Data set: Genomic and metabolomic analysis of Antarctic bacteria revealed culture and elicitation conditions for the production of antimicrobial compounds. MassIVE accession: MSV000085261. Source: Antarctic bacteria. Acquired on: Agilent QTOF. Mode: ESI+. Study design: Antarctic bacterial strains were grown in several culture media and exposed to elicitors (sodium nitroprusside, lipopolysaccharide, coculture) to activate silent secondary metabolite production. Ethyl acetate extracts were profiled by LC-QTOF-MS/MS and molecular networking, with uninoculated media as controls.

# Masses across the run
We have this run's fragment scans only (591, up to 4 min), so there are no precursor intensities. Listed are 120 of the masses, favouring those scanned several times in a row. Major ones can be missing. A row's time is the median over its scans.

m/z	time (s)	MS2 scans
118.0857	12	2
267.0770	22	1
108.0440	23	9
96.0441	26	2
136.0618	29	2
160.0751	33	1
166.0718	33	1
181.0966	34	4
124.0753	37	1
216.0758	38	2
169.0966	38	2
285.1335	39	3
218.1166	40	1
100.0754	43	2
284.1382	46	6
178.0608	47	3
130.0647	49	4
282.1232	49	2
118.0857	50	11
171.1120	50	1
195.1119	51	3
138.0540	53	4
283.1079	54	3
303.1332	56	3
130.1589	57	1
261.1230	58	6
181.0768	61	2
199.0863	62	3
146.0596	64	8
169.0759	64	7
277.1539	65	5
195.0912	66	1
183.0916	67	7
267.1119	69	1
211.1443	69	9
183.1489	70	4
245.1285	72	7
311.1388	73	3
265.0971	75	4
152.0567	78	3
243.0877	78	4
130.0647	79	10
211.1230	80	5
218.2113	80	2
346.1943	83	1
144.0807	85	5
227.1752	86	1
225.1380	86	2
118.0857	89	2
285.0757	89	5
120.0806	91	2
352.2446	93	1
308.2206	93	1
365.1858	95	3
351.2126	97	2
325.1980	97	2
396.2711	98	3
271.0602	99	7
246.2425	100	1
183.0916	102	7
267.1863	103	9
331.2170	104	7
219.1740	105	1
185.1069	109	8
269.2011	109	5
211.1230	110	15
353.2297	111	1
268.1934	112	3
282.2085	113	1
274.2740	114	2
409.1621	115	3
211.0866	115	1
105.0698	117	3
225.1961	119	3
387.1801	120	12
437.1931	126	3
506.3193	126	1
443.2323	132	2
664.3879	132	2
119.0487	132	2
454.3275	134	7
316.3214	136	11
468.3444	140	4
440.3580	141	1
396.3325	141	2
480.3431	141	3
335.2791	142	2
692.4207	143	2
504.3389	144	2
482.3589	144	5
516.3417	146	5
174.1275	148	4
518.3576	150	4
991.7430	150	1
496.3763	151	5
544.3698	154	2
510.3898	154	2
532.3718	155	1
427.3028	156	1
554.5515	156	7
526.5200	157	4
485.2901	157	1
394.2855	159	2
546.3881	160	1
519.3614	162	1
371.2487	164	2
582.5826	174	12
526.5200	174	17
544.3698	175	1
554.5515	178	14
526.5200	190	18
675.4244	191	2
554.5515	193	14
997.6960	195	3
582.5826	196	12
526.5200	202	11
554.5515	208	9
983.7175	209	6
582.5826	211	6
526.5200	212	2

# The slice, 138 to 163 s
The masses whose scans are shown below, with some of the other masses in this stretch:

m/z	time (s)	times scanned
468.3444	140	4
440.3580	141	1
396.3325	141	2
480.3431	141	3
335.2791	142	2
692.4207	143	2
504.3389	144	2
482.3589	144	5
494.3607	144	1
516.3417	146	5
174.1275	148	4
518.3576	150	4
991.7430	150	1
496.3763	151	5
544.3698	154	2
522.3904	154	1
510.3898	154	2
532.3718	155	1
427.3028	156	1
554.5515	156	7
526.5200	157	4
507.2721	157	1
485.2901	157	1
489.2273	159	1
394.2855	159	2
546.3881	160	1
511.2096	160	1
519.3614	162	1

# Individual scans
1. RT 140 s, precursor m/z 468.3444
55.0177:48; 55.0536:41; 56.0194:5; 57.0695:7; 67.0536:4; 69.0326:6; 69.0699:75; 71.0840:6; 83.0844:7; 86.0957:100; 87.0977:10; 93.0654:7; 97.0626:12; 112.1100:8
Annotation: Candidate ion formulas, none certain: C30H46NO3+, score 0.52. Assuming C30H46NO3+: assigned product ions: 86.0957 C5H12N+, 83.0844 C6H11+, 71.0840 C5H11+, 69.0699 C5H9+, 69.0326 C4H5O+, 67.0536 C5H7+, 57.0695 C4H9+, 55.0536 C4H7+, 55.0177 C3H3O+. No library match.

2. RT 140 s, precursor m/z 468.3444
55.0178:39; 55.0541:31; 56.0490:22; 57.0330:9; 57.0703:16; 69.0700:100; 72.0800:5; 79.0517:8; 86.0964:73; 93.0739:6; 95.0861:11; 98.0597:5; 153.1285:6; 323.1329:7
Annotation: Candidate ion formulas, none certain: C30H46NO3+, score 0.58. Assuming C30H46NO3+: assigned product ions: 153.1285 C10H17O+, 98.0597 C5H8NO+, 95.0861 C7H11+, 86.0964 C5H12N+, 72.0800 C4H10N+, 69.0700 C5H9+, 57.0703 C4H9+, 57.0330 C3H5O+, 56.0490 C3H6N+, 55.0541 C4H7+, 55.0178 C3H3O+. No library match.

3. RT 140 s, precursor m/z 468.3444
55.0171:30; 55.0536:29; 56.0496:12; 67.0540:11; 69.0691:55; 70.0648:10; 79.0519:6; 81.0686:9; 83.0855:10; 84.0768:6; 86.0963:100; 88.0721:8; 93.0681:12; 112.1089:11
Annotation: Candidate ion formulas, none certain: C30H46NO3+, score 0.54. Assuming C30H46NO3+: assigned ions: 93.0681 C7H9+, 86.0963 C5H12N+, 83.0855 C6H11+, 81.0686 C6H9+, 70.0648 C4H8N+, 69.0691 C5H9+, 67.0540 C5H7+, 56.0496 C3H6N+, 55.0536 C4H7+, 55.0171 C3H3O+. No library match.

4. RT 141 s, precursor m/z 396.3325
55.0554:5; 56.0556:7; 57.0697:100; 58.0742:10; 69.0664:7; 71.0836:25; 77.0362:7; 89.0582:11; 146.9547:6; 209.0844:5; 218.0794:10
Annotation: Ion C20H46NO6+, likely [M+NH4]+ of C20H42O6; structure open. A better scan would help confirm this.
Structure candidates for C20H42O6 [M+NH4]+, most likely first:
0.27 2-[2-[2-[2-(2-decoxyethoxy)ethoxy]ethoxy]ethoxy]ethanol, CCCCCCCCCCOCCOCCOCCOCCOCCO
0.04 CCCCCCC(C)CCOCCOCCOCCOCCOCCO
0.69 something else
Peak formulas, by exact mass:
55.0554: C4H7+
57.0697: C4H9+
89.0582: C4H9O2+

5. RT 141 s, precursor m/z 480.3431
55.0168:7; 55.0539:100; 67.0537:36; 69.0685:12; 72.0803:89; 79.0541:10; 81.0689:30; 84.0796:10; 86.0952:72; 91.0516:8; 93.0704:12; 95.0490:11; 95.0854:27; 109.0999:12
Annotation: By mass alone: 95.0854 C7H11+, 93.0704 C7H9+, 86.0952 C5H12N+, 84.0796 C5H10N+, 79.0541 C6H7+, 72.0803 C4H10N+, 69.0685 C5H9+, 55.0539 C4H7+, 55.0168 C3H3O+. Candidate ion formulas, none certain: C24H51NO6P+, score 0.36; C31H46NO3+, score 0.23. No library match.

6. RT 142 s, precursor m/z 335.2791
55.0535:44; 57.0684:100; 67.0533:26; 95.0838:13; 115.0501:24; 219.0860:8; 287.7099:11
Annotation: Ion C18H39O5+, likely [M+H]+ of C18H38O5; structure open. A better scan would help confirm this.
Structure candidates for C18H38O5 [M+H]+, most likely first:
0.42 2-[2-[2-(2-decoxyethoxy)ethoxy]ethoxy]ethanol, CCCCCCCCCCOCCOCCOCCOCCO
0.05 2-[2-[2-[2-(3-methylnonoxy)ethoxy]ethoxy]ethoxy]ethanol, CCCCCCC(C)CCOCCOCCOCCOCCO
0.53 something else
Peak formulas, by exact mass:
55.0535: C4H7+
57.0684: C4H9+
67.0533: C5H7+
95.0838: C7H11+

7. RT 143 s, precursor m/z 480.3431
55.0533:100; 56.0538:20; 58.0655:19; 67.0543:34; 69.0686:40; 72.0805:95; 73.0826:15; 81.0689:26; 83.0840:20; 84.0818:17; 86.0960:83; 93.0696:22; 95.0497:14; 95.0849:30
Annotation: By mass alone: 86.0960 C5H12N+, 84.0818 C5H10N+, 83.0840 C6H11+, 72.0805 C4H10N+, 69.0686 C5H9+, 67.0543 C5H7+, 58.0655 C3H8N+, 55.0533 C4H7+. Candidate ion formulas, none certain: C24H51NO6P+, score 0.25; C31H46NO3+, score 0.19. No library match.

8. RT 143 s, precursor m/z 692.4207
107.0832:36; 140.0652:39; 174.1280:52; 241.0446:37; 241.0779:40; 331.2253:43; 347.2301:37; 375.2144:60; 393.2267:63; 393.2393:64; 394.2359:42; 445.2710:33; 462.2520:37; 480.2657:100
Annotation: Ion C33H59N5NaO9+, likely [M+Na]+ of C33H59N5O9; structure open. A better scan would help confirm this.
Structure candidates for C33H59N5O9 [M+Na]+, most likely first:
0.11 Stephensiolide I, CCCCCCCCCCCC(=O)NC1C(=O)NC(CO)C(=O)NC(CO)C(=O)NC(C(C)C)C(=O)NC(C(C)CC)C(=O)OC1C
0.89 something else
Peak formulas, by exact mass:
174.1280: C12H16N+

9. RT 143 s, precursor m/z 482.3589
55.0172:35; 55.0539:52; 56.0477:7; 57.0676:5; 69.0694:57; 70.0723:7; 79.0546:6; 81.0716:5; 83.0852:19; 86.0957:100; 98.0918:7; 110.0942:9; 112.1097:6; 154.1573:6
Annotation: By mass alone: 154.1573 C10H20N+, 86.0957 C5H12N+, 83.0852 C6H11+, 79.0546 C6H7+, 69.0694 C5H9+, 56.0477 C3H6N+, 55.0539 C4H7+, 55.0172 C3H3O+. Candidate ion formulas, none certain: C31H48NO3+, score 0.46; C24H53NO6P+, score 0.40. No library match.

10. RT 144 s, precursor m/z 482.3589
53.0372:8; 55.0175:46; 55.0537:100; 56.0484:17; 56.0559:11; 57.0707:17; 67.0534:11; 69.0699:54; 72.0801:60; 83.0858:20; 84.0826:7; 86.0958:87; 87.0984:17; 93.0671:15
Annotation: By mass alone: 86.0958 C5H12N+, 83.0858 C6H11+, 72.0801 C4H10N+, 69.0699 C5H9+, 57.0707 C4H9+, 56.0484 C3H6N+, 55.0537 C4H7+, 55.0175 C3H3O+. Candidate ion formulas, none certain: C31H48NO3+, score 0.41; C24H53NO6P+, score 0.30. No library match.

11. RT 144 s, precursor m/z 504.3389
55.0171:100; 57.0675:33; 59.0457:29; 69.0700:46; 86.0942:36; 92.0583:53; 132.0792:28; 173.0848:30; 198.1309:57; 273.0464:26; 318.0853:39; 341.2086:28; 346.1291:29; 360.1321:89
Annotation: By mass alone: 69.0700 C5H9+, 55.0171 C3H3O+. No confident formula. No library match.

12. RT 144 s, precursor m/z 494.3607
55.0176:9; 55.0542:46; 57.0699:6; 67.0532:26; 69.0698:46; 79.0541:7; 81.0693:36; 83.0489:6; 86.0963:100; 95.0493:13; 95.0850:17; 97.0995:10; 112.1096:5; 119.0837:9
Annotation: By mass alone: 97.0995 C7H13+, 86.0963 C5H12N+, 79.0541 C6H7+, 69.0698 C5H9+, 57.0699 C4H9+, 55.0542 C4H7+, 55.0176 C3H3O+. Candidate ion formulas, none certain: C32H48NO3+, score 0.44; C25H53NO6P+, score 0.11. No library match.

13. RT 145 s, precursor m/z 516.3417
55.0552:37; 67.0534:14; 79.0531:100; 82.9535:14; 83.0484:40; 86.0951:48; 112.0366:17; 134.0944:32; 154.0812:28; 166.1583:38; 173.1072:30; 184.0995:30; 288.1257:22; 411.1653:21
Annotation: By mass alone: 86.0951 C5H12N+, 55.0552 C4H7+. No confident formula. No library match.

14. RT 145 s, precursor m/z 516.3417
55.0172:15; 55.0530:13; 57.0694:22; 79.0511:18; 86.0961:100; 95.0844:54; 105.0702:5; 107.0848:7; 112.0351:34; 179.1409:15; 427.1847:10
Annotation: By mass alone: 86.0961 C5H12N+, 57.0694 C4H9+, 55.0530 C4H7+, 55.0172 C3H3O+. No confident formula. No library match.

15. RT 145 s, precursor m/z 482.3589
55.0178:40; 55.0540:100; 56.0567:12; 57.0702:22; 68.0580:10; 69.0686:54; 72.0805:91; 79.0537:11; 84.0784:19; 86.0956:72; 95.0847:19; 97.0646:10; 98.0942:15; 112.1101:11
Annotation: By mass alone: 112.1101 C7H14N+, 86.0956 C5H12N+, 72.0805 C4H10N+, 69.0686 C5H9+, 57.0702 C4H9+, 55.0540 C4H7+, 55.0178 C3H3O+. Candidate ion formulas, none certain: C31H48NO3+, score 0.36; C24H53NO6P+, score 0.24. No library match.

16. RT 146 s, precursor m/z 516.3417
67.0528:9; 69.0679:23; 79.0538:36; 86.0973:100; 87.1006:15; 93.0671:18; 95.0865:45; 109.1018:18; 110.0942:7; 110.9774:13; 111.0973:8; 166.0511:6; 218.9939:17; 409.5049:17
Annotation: By mass alone: 109.1018 C8H13+, 95.0865 C7H11+, 86.0973 C5H12N+. No confident formula. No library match.

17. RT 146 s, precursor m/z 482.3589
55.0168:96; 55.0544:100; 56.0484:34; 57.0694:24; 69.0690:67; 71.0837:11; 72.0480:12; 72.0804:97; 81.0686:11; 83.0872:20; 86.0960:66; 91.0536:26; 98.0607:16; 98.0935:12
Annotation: By mass alone: 86.0960 C5H12N+, 72.0804 C4H10N+, 71.0837 C5H11+, 69.0690 C5H9+, 57.0694 C4H9+, 56.0484 C3H6N+, 55.0544 C4H7+, 55.0168 C3H3O+. Candidate ion formulas, none certain: C31H48NO3+, score 0.44; C24H53NO6P+, score 0.30. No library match.

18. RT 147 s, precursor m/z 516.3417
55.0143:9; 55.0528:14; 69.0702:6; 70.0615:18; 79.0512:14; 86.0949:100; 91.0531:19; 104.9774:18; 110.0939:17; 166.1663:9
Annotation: By mass alone: 86.0949 C5H12N+, 69.0702 C5H9+, 55.0528 C4H7+. Candidate ion formulas, none certain: C25H52NNaO6P+, score 0.15. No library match.

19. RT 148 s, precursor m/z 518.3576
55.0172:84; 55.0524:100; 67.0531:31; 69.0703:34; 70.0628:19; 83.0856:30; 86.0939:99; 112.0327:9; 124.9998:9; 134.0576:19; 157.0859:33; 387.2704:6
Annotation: Tentatively the lipid LPC 19:1 (C27H54NO7P, [M+H-H2O]+). Another ion of the same compound would help confirm this.
Peak formulas, by exact mass:
55.0172: C3H3O+
55.0524: C4H7+
67.0531: C5H7+
69.0703: C5H9+
83.0856: C6H11+
124.9998: C2H6O4P+
157.0859: C8H13O3+

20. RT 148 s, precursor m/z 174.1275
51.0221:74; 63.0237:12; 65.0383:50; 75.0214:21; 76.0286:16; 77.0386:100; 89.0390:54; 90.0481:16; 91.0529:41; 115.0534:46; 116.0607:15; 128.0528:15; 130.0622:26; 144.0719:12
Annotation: Tentatively 2,2,4-Trimethyl-1,2-dihydroquinoline, CC1=CC(C)(C)Nc2ccccc21 (C12H15N, [M+H]+).
Structure candidates for C12H15N [M+H]+, most likely first:
0.55 2,2,4-Trimethyl-1,2-dihydroquinoline, CC1=CC(C)(C)Nc2ccccc21
0.45 something else
Peak formulas, by exact mass:
51.0221: C4H3+
63.0237: C5H3+
65.0383: C5H5+
77.0386: C6H5+ (loss of C6H11N)
89.0390: C7H5+ (loss of C5H11N)
91.0529: C7H7+ (loss of C5H9N)
115.0534: C9H7+ (loss of C3H9N)

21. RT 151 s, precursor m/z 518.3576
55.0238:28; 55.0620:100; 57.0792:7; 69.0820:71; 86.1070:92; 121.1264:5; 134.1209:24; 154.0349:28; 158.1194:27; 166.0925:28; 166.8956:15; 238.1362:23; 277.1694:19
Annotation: Ion formula probably C27H53NO6P+. Another ion of the same compound would help confirm this. Some main peaks are unassigned, so the spectrum may be mixed.

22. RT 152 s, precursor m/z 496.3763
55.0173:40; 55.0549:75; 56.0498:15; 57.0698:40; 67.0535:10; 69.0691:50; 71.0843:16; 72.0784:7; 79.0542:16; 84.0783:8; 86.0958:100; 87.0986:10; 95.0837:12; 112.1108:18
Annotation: Ion formula probably C32H50NO3+. This spectrum alone may not be enough to confirm it.
Peak formulas, by exact mass:
55.0173: C3H3O+
55.0549: C4H7+
57.0698: C4H9+
67.0535: C5H7+
69.0691: C5H9+
71.0843: C5H11+
79.0542: C6H7+
95.0837: C7H11+

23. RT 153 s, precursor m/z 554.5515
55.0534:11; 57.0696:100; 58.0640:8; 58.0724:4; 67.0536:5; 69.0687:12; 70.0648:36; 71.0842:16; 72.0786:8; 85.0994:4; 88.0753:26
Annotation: Ion formula probably C35H72NO3+.
Peak formulas, by exact mass:
55.0534: C4H7+
57.0696: C4H9+
67.0536: C5H7+
69.0687: C5H9+
71.0842: C5H11+
85.0994: C6H13+

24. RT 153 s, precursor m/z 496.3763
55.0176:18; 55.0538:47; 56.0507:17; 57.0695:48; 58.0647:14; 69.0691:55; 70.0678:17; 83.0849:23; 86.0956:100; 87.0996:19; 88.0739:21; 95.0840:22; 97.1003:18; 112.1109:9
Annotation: Candidate ion formulas, none certain: C32H50NO3+, score 0.58; C25H55NO6P+, score 0.09. Assuming C32H50NO3+: assigned ions: 112.1109 C7H14N+, 97.1003 C7H13+, 95.0840 C7H11+, 88.0739 C4H10NO+, 86.0956 C5H12N+, 83.0849 C6H11+, 69.0691 C5H9+, 58.0647 C3H8N+, 57.0695 C4H9+, 56.0507 C3H6N+, 55.0538 C4H7+, 55.0176 C3H3O+. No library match.

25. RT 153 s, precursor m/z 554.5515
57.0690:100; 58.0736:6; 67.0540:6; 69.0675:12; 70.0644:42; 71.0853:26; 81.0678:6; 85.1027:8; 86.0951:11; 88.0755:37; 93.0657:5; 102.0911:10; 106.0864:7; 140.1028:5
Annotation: Ion formula probably C35H72NO3+.
Peak formulas, by exact mass:
57.0690: C4H9+
67.0540: C5H7+
71.0853: C5H11+

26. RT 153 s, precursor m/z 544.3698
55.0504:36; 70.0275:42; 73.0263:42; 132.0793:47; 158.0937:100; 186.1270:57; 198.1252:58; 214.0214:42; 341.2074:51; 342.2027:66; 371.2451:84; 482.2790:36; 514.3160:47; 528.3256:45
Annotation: By mass alone: 70.0275 C3H4NO+. No confident formula. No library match.

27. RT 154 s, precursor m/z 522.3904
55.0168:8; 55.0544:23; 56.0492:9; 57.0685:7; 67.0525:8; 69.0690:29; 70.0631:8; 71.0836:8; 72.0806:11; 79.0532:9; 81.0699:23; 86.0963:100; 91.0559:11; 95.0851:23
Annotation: By mass alone: 86.0963 C5H12N+, 81.0699 C6H9+, 72.0806 C4H10N+, 69.0690 C5H9+, 57.0685 C4H9+, 56.0492 C3H6N+, 55.0544 C4H7+, 55.0168 C3H3O+. Candidate ion formulas, none certain: C27H57NO6P+, score 0.39; C34H52NO3+, score 0.20. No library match.

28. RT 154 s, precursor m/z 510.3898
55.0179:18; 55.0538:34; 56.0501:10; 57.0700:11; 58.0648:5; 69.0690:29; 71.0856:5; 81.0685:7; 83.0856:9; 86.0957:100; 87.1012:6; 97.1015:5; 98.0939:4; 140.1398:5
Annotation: By mass alone: 86.0957 C5H12N+, 83.0856 C6H11+, 69.0690 C5H9+, 58.0648 C3H8N+, 57.0700 C4H9+, 56.0501 C3H6N+, 55.0538 C4H7+, 55.0179 C3H3O+. Candidate ion formulas, none certain: C26H57NO6P+, score 0.44; C33H52NO3+, score 0.27. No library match.

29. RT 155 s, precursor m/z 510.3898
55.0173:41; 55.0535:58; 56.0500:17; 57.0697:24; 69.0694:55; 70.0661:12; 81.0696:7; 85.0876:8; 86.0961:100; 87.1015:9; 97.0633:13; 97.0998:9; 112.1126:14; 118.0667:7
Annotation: By mass alone: 112.1126 C7H14N+, 97.0998 C7H13+, 86.0961 C5H12N+, 70.0661 C4H8N+, 69.0694 C5H9+, 57.0697 C4H9+, 56.0500 C3H6N+, 55.0535 C4H7+, 55.0173 C3H3O+. Candidate ion formulas, none certain: C26H57NO6P+, score 0.38; C33H52NO3+, score 0.31. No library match.

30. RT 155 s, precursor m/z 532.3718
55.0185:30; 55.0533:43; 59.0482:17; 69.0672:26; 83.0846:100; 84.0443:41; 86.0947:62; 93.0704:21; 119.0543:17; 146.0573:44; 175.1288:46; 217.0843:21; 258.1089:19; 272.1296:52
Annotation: By mass alone: 93.0704 C7H9+, 86.0947 C5H12N+, 84.0443 C4H6NO+, 83.0846 C6H11+, 59.0482 C3H7O+, 55.0533 C4H7+, 55.0185 C3H3O+. Candidate ion formulas, none certain: C30H50N3O5+, score 0.15. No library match.

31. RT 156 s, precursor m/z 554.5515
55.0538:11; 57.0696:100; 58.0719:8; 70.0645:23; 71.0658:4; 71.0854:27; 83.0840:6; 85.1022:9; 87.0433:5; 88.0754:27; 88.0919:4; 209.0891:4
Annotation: Ion formula probably C35H72NO3+.
Peak formulas, by exact mass:
55.0538: C4H7+
57.0696: C4H9+
71.0854: C5H11+
83.0840: C6H11+
85.1022: C6H13+
87.0433: C4H7O2+

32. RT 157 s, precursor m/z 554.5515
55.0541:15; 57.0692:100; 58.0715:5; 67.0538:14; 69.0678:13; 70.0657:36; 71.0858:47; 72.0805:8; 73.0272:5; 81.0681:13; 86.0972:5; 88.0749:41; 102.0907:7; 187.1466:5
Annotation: Ion formula probably C35H72NO3+.
Peak formulas, by exact mass:
55.0541: C4H7+
57.0692: C4H9+
67.0538: C5H7+
71.0858: C5H11+
73.0272: C3H5O2+
81.0681: C6H9+
187.1466: C14H19+

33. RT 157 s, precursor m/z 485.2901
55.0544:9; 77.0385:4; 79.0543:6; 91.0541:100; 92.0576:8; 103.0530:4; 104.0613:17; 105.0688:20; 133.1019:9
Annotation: Likely CCCc1ccc(C2OC(C(O)CO)C3OC(c4ccc(CCC)cc4)OC(CCC)C3O2)cc1 (C29H40O6, [M+H]+).
Structure candidates for C29H40O6 [M+H]+, most likely first:
0.76 CCCc1ccc(C2OC(C(O)CO)C3OC(c4ccc(CCC)cc4)OC(CCC)C3O2)cc1
0.24 something else
Peak formulas, by exact mass:
55.0544: C4H7+
77.0385: C6H5+ phenyl
79.0543: C6H7+
91.0541: C7H7+ benzyl/tropylium
103.0530: C8H7+
105.0688: C8H9+
133.1019: C10H13+

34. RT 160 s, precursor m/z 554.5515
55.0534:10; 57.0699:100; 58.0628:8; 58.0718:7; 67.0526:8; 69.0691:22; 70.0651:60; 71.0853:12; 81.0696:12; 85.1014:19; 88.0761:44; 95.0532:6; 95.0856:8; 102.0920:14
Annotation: Ion formula probably C35H72NO3+.
Peak formulas, by exact mass:
55.0534: C4H7+
57.0699: C4H9+
67.0526: C5H7+
69.0691: C5H9+
71.0853: C5H11+
81.0696: C6H9+
85.1014: C6H13+
95.0856: C7H11+

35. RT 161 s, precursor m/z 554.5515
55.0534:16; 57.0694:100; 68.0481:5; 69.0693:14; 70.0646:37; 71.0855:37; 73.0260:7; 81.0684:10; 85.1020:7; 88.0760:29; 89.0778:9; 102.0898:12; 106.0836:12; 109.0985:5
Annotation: Ion formula probably C35H72NO3+.
Peak formulas, by exact mass:
55.0534: C4H7+
57.0694: C4H9+
69.0693: C5H9+
71.0855: C5H11+
81.0684: C6H9+
85.1020: C6H13+

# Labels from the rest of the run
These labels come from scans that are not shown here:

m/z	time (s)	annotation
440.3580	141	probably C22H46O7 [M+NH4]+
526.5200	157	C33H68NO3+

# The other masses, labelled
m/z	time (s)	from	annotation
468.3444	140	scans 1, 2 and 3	unknown
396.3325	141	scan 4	probably C20H42O6 [M+NH4]+
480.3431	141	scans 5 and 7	unknown
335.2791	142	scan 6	probably C18H38O5 [M+H]+
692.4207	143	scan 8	probably C33H59N5O9 [M+Na]+
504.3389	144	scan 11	unknown
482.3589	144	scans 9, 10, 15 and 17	unknown
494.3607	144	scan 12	unknown
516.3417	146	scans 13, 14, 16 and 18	unknown
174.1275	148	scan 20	tentatively 2,2,4-Trimethyl-1,2-dihydroquinoline, C12H15N [M+H]+, usually a lab contaminant
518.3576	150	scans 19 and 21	tentatively LPC 19:1, C27H54NO7P [M+H-H2O]+
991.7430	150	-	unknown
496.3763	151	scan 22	tentatively C32H50NO3+
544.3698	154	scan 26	unknown
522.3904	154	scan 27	unknown
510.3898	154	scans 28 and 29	unknown
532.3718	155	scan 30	unknown
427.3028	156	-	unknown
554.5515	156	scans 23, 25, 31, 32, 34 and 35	tentatively C35H72NO3+
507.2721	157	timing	probably [M+Na]+ of the molecule that gives 485.2901 (C29H40O6)
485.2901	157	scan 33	likely CCCc1ccc(C2OC(C(O)CO)C3OC(c4ccc(CCC)cc4)OC(CCC)C3O2)cc1, C29H40O6 [M+H]+
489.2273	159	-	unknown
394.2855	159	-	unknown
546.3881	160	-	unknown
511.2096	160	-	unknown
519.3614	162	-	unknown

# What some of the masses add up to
- At 157 s, 2 masses probably come from one molecule, likely CCCc1ccc(C2OC(C(O)CO)C3OC(c4ccc(CCC)cc4)OC(CCC)C3O2)cc1 (C29H40O6): 485.2901 [M+H]+ and 507.2721 [M+Na]+.